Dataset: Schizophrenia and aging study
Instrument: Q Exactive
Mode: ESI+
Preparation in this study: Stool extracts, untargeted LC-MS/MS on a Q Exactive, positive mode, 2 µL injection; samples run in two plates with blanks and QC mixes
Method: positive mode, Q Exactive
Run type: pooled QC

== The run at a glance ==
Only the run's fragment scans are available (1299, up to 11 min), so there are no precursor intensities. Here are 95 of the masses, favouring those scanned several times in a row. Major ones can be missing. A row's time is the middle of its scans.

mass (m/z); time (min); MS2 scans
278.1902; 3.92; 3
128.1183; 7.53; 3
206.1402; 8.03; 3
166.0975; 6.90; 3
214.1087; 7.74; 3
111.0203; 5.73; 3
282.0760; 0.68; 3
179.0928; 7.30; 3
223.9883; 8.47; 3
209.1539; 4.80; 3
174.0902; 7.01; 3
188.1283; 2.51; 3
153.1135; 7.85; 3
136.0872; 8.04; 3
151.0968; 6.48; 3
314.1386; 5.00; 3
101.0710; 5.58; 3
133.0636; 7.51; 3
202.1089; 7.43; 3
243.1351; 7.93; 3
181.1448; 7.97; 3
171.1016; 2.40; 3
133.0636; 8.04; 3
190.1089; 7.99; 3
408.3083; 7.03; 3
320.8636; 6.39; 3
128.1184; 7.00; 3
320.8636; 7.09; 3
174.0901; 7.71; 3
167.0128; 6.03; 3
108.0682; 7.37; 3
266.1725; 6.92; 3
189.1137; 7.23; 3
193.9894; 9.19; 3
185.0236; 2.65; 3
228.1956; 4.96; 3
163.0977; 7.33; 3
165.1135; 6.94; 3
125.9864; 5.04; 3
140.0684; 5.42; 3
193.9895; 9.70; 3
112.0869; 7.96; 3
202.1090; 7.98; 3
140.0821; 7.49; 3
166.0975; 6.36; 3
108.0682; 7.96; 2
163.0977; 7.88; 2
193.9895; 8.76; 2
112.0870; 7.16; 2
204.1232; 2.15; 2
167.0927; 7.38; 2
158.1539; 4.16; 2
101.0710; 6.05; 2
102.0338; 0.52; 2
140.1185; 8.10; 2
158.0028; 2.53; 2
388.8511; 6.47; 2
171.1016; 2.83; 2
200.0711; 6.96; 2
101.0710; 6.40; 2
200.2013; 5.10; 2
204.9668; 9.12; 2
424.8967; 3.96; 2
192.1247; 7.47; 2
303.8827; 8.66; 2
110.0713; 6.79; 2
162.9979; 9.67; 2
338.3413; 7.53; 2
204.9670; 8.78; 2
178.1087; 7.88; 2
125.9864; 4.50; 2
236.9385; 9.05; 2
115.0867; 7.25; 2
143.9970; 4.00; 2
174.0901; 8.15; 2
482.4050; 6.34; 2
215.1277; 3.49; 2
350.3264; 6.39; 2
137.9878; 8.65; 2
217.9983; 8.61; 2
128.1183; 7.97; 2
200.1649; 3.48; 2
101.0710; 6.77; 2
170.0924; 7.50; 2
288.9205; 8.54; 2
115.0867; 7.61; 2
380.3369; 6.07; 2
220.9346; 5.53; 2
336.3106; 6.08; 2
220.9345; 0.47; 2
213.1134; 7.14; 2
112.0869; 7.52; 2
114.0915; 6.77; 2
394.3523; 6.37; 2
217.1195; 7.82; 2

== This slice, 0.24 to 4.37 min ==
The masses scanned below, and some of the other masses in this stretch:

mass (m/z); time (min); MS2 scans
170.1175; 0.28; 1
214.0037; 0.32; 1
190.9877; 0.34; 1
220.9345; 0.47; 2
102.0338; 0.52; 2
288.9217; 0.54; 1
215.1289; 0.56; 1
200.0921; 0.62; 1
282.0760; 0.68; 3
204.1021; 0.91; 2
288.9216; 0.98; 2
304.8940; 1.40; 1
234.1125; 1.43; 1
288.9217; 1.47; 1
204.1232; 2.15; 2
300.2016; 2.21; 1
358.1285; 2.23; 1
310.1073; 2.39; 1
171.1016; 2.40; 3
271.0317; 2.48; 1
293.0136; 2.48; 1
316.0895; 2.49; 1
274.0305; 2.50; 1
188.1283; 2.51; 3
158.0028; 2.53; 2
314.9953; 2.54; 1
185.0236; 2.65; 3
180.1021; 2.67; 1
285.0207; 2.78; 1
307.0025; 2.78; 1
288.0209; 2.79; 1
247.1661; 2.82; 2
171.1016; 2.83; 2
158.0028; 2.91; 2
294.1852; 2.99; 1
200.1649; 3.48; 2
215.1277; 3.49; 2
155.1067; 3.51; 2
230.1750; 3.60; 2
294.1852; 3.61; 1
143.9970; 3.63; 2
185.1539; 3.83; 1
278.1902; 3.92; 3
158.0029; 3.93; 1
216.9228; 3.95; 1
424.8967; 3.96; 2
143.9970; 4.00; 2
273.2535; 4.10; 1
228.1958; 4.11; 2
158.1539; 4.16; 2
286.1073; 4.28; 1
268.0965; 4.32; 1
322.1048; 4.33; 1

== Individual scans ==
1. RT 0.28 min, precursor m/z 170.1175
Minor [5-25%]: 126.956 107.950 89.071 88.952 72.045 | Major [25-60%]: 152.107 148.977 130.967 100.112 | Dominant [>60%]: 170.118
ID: Best ion formula, uncertain: C9H16NO2+. A better scan would help confirm this.

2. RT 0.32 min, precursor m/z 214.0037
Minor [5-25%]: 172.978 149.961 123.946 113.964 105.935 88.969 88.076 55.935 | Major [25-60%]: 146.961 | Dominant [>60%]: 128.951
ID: Reads as inorganic or metal-containing ion. Estimated probability 0.80.

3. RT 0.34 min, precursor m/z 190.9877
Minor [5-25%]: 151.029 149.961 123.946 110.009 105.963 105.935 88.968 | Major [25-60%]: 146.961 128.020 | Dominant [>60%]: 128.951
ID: Reads as inorganic or metal-containing ion. Estimated probability 0.80.

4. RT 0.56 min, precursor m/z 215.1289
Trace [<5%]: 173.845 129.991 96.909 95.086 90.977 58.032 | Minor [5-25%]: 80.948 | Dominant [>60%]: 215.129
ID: Best ion formula, uncertain: C12H15N4+. This ion alone may not settle the call.

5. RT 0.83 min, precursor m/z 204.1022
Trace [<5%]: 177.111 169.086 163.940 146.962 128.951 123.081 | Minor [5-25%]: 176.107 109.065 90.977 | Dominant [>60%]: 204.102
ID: Best ion formula, uncertain: C12H14NO2+. Estimated probability 0.67.
Annotated peaks:
204.102 precursor
176.107 C11H14NO+
123.081 C8H11O+
109.065 C7H9O+

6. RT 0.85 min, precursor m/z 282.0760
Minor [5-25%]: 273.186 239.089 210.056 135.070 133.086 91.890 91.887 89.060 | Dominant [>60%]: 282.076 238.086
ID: C16H12NO4+; most likely C16H11NO4 as [M+H]+. No structure assigned. A better scan would help confirm this. Estimated probability 0.76.
Annotated peaks:
282.076 precursor
238.086 C15H12NO2+
210.056 C13H8NO2+

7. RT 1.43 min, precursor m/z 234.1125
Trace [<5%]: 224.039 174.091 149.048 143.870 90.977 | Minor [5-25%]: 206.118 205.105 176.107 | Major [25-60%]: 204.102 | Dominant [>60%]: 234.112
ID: C13H16NO3+; most likely C13H15NO3 as [M+H]+. No structure assigned. Estimated probability 0.74.
Annotated peaks:
234.112 precursor
206.118 C12H16NO2+
204.102 C12H14NO2+
176.107 C11H14NO+
174.091 C11H12NO+

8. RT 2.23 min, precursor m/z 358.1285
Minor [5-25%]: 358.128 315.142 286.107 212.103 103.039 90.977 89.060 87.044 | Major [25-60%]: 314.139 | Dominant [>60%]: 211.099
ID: Neutral losses: CO2 to 314.139. Small ions: 103.039 C4H7O3+, 89.060 C4H9O2+, 87.044 C4H7O2+. No formula scored well. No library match.

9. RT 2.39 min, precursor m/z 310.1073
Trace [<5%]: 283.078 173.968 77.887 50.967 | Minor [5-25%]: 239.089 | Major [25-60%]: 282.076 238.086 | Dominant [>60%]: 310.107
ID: Best ion formula, uncertain: C18H16NO4+. Estimated probability 0.58.
Annotated peaks:
310.107 precursor
282.076 C16H12NO4+
238.086 C15H12NO2+

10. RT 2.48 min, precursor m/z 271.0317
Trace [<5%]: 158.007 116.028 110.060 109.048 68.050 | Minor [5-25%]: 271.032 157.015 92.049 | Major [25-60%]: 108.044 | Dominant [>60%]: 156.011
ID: Neutral formula C9H10N4O2S2 ([M+H]+); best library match sulfamethizole, SMILES Cc1nnc(NS(=O)(=O)c2ccc(N)cc2)s1. Isomers are not excluded.
Annotated peaks:
271.032 precursor
156.011 C6H6NO2S+ (*S(=O)(=O)c1ccc(N)cc1)
116.028 C3H6N3S+
108.044 C6H6NO+
92.049 C6H6N+ (*c1ccc(N)cc1)

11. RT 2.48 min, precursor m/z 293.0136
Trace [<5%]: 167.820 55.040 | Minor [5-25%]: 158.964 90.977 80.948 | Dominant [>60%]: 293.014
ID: Comes out with scan 10, and the two masses fit one molecule, C9H10N4O2S2, as [M+H]+ there and [M+Na]+ here. The ion is then C9H10N4NaO2S2+.

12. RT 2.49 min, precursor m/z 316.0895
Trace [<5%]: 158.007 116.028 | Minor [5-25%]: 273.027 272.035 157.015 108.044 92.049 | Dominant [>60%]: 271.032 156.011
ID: Neutral losses: C2H7N to 271.032. Small ions: 108.044 C6H6NO+, 92.049 C6H6N+. No formula scored well. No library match.

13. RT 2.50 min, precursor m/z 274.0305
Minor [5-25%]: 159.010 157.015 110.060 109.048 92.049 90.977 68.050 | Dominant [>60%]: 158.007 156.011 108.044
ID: Small ions: 108.044 C6H6NO+, 92.049 C6H6N+, 68.050 C4H6N+. No formula scored well. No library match.

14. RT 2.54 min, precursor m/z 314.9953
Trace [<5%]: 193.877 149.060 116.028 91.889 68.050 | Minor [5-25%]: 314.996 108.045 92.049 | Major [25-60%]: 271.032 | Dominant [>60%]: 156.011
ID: Comes out with scan 10, and together they fit one molecule, C9H10N4O2S2, as [M+H]+ there and [M+2Na-H]+ here. Without that clue: Small ions: 108.045 C6H6NO+, 92.049 C6H6N+. No formula scored well. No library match.

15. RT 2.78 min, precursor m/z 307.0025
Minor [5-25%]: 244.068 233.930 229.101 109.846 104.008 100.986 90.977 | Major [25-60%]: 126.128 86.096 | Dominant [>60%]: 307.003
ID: Composition C10H9ClN4NaO2S+; not identified further. This ion alone may not settle the call.

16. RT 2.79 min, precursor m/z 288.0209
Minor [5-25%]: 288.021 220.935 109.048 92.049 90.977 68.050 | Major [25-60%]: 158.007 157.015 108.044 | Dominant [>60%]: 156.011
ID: Tentatively Cc1onc(NS(=O)(=O)c2ccc(N)cc2)c1Cl (C10H10ClN3O3S, [M+H]+). Estimated probability 0.67.
Annotated peaks:
288.021 precursor
156.011 C6H6NO2S+
108.044 C6H6NO+
92.049 C6H6N+
68.050 C4H6N+
Structure candidates for C10H10ClN3O3S [M+H]+, most likely first:
67% Cc1onc(NS(=O)(=O)c2ccc(N)cc2)c1Cl
33% not listed

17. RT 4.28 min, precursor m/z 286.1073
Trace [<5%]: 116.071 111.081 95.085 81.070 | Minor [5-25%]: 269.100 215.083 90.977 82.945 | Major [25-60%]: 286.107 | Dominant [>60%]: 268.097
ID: [M+H]+ of C16H15NO4, probably Coumarin 343, O=C(O)c1cc2cc3c4c(c2oc1=O)CCCN4CCC3. Estimated probability 0.72.
Annotated peaks:
286.107 precursor
268.097 C16H14NO3+
116.071 C5H10NO2+
111.081 C7H11O+
95.085 C7H11+
81.070 C6H9+
Structure candidates for C16H15NO4 [M+H]+, most likely first:
72% Coumarin 343, O=C(O)c1cc2cc3c4c(c2oc1=O)CCCN4CCC3
28% not listed

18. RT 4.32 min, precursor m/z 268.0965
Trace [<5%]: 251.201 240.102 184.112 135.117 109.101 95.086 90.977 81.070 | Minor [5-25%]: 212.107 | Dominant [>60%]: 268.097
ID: Elutes with scan 17, and the two masses fit one molecule, C16H15NO4, as [M+H]+ there and [M+H-H2O]+ here. So this ion is probably C16H14NO3+.
Annotated peaks:
268.097 precursor
240.102 C15H14NO2+
212.107 C14H14NO+
184.112 C13H14N+
81.070 C6H9+

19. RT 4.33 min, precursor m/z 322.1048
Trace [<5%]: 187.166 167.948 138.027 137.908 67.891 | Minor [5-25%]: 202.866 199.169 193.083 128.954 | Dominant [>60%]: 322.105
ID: Composition C17H17NNaO4+; not identified further. This ion alone may not settle the call.

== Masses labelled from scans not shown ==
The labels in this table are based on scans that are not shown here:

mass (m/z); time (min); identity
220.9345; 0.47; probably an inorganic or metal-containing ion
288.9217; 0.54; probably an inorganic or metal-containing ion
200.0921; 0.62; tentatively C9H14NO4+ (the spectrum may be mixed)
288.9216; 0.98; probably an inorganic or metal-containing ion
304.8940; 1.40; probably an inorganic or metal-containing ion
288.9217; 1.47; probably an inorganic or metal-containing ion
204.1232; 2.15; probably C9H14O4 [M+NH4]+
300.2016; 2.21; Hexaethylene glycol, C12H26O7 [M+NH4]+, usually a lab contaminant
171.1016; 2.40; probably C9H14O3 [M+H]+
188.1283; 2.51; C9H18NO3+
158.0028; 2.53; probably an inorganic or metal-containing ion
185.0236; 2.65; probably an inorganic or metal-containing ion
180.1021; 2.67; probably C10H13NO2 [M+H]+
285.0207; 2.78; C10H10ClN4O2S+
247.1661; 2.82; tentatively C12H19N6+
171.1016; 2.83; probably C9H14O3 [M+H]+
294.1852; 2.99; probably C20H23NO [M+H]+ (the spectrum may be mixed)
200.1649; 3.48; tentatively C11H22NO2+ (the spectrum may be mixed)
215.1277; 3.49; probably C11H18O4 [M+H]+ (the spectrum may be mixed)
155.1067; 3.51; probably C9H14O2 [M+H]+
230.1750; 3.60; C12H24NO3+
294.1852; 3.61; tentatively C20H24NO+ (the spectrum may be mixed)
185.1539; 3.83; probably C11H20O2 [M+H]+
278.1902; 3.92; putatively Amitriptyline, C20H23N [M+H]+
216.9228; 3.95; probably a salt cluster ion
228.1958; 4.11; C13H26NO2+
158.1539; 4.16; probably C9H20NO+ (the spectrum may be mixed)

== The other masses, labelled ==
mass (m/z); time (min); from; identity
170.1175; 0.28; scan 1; tentatively C9H16NO2+
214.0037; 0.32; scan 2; probably an inorganic or metal-containing ion
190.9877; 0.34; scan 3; probably an inorganic or metal-containing ion
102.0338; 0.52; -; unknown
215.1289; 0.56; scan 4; tentatively C12H15N4+
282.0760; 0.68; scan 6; probably C16H11NO4 [M+H]+
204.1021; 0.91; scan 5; tentatively C12H14NO2+
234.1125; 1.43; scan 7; probably C13H15NO3 [M+H]+
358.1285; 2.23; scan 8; unknown
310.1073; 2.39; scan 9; tentatively C18H16NO4+
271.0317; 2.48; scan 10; putatively sulfamethizole, C9H10N4O2S2 [M+H]+, often an added standard
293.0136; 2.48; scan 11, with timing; probably [M+Na]+ of the molecule that gives 271.0317 (putatively sulfamethizole), often an added standard
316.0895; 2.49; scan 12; unknown
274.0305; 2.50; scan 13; unknown
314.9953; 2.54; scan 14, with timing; probably [M+2Na-H]+ of the molecule that gives 271.0317 (putatively sulfamethizole), often an added standard
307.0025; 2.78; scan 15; probably C10H9ClN4NaO2S+
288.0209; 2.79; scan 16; tentatively Cc1onc(NS(=O)(=O)c2ccc(N)cc2)c1Cl, C10H10ClN3O3S [M+H]+, often an added standard
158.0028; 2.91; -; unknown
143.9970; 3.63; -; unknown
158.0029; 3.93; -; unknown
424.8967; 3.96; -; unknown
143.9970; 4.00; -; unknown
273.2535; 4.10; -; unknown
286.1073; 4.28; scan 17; likely Coumarin 343, C16H15NO4 [M+H]+, usually a lab contaminant
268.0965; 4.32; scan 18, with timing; probably [M+H-H2O]+ of the molecule that gives 286.1073 (likely Coumarin 343), usually a lab contaminant
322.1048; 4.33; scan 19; probably C17H17NNaO4+

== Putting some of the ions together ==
- At 2.48 min, 3 masses probably come from one molecule, putatively sulfamethizole (C9H10N4O2S2), often an added standard: 271.0317 [M+H]+, 293.0136 [M+Na]+ and 314.9953 [M+2Na-H]+.
- At 4.28 min, 2 masses probably come from one molecule, likely Coumarin 343 (C16H15NO4), usually a lab contaminant: 286.1073 [M+H]+ and 268.0965 [M+H-H2O]+.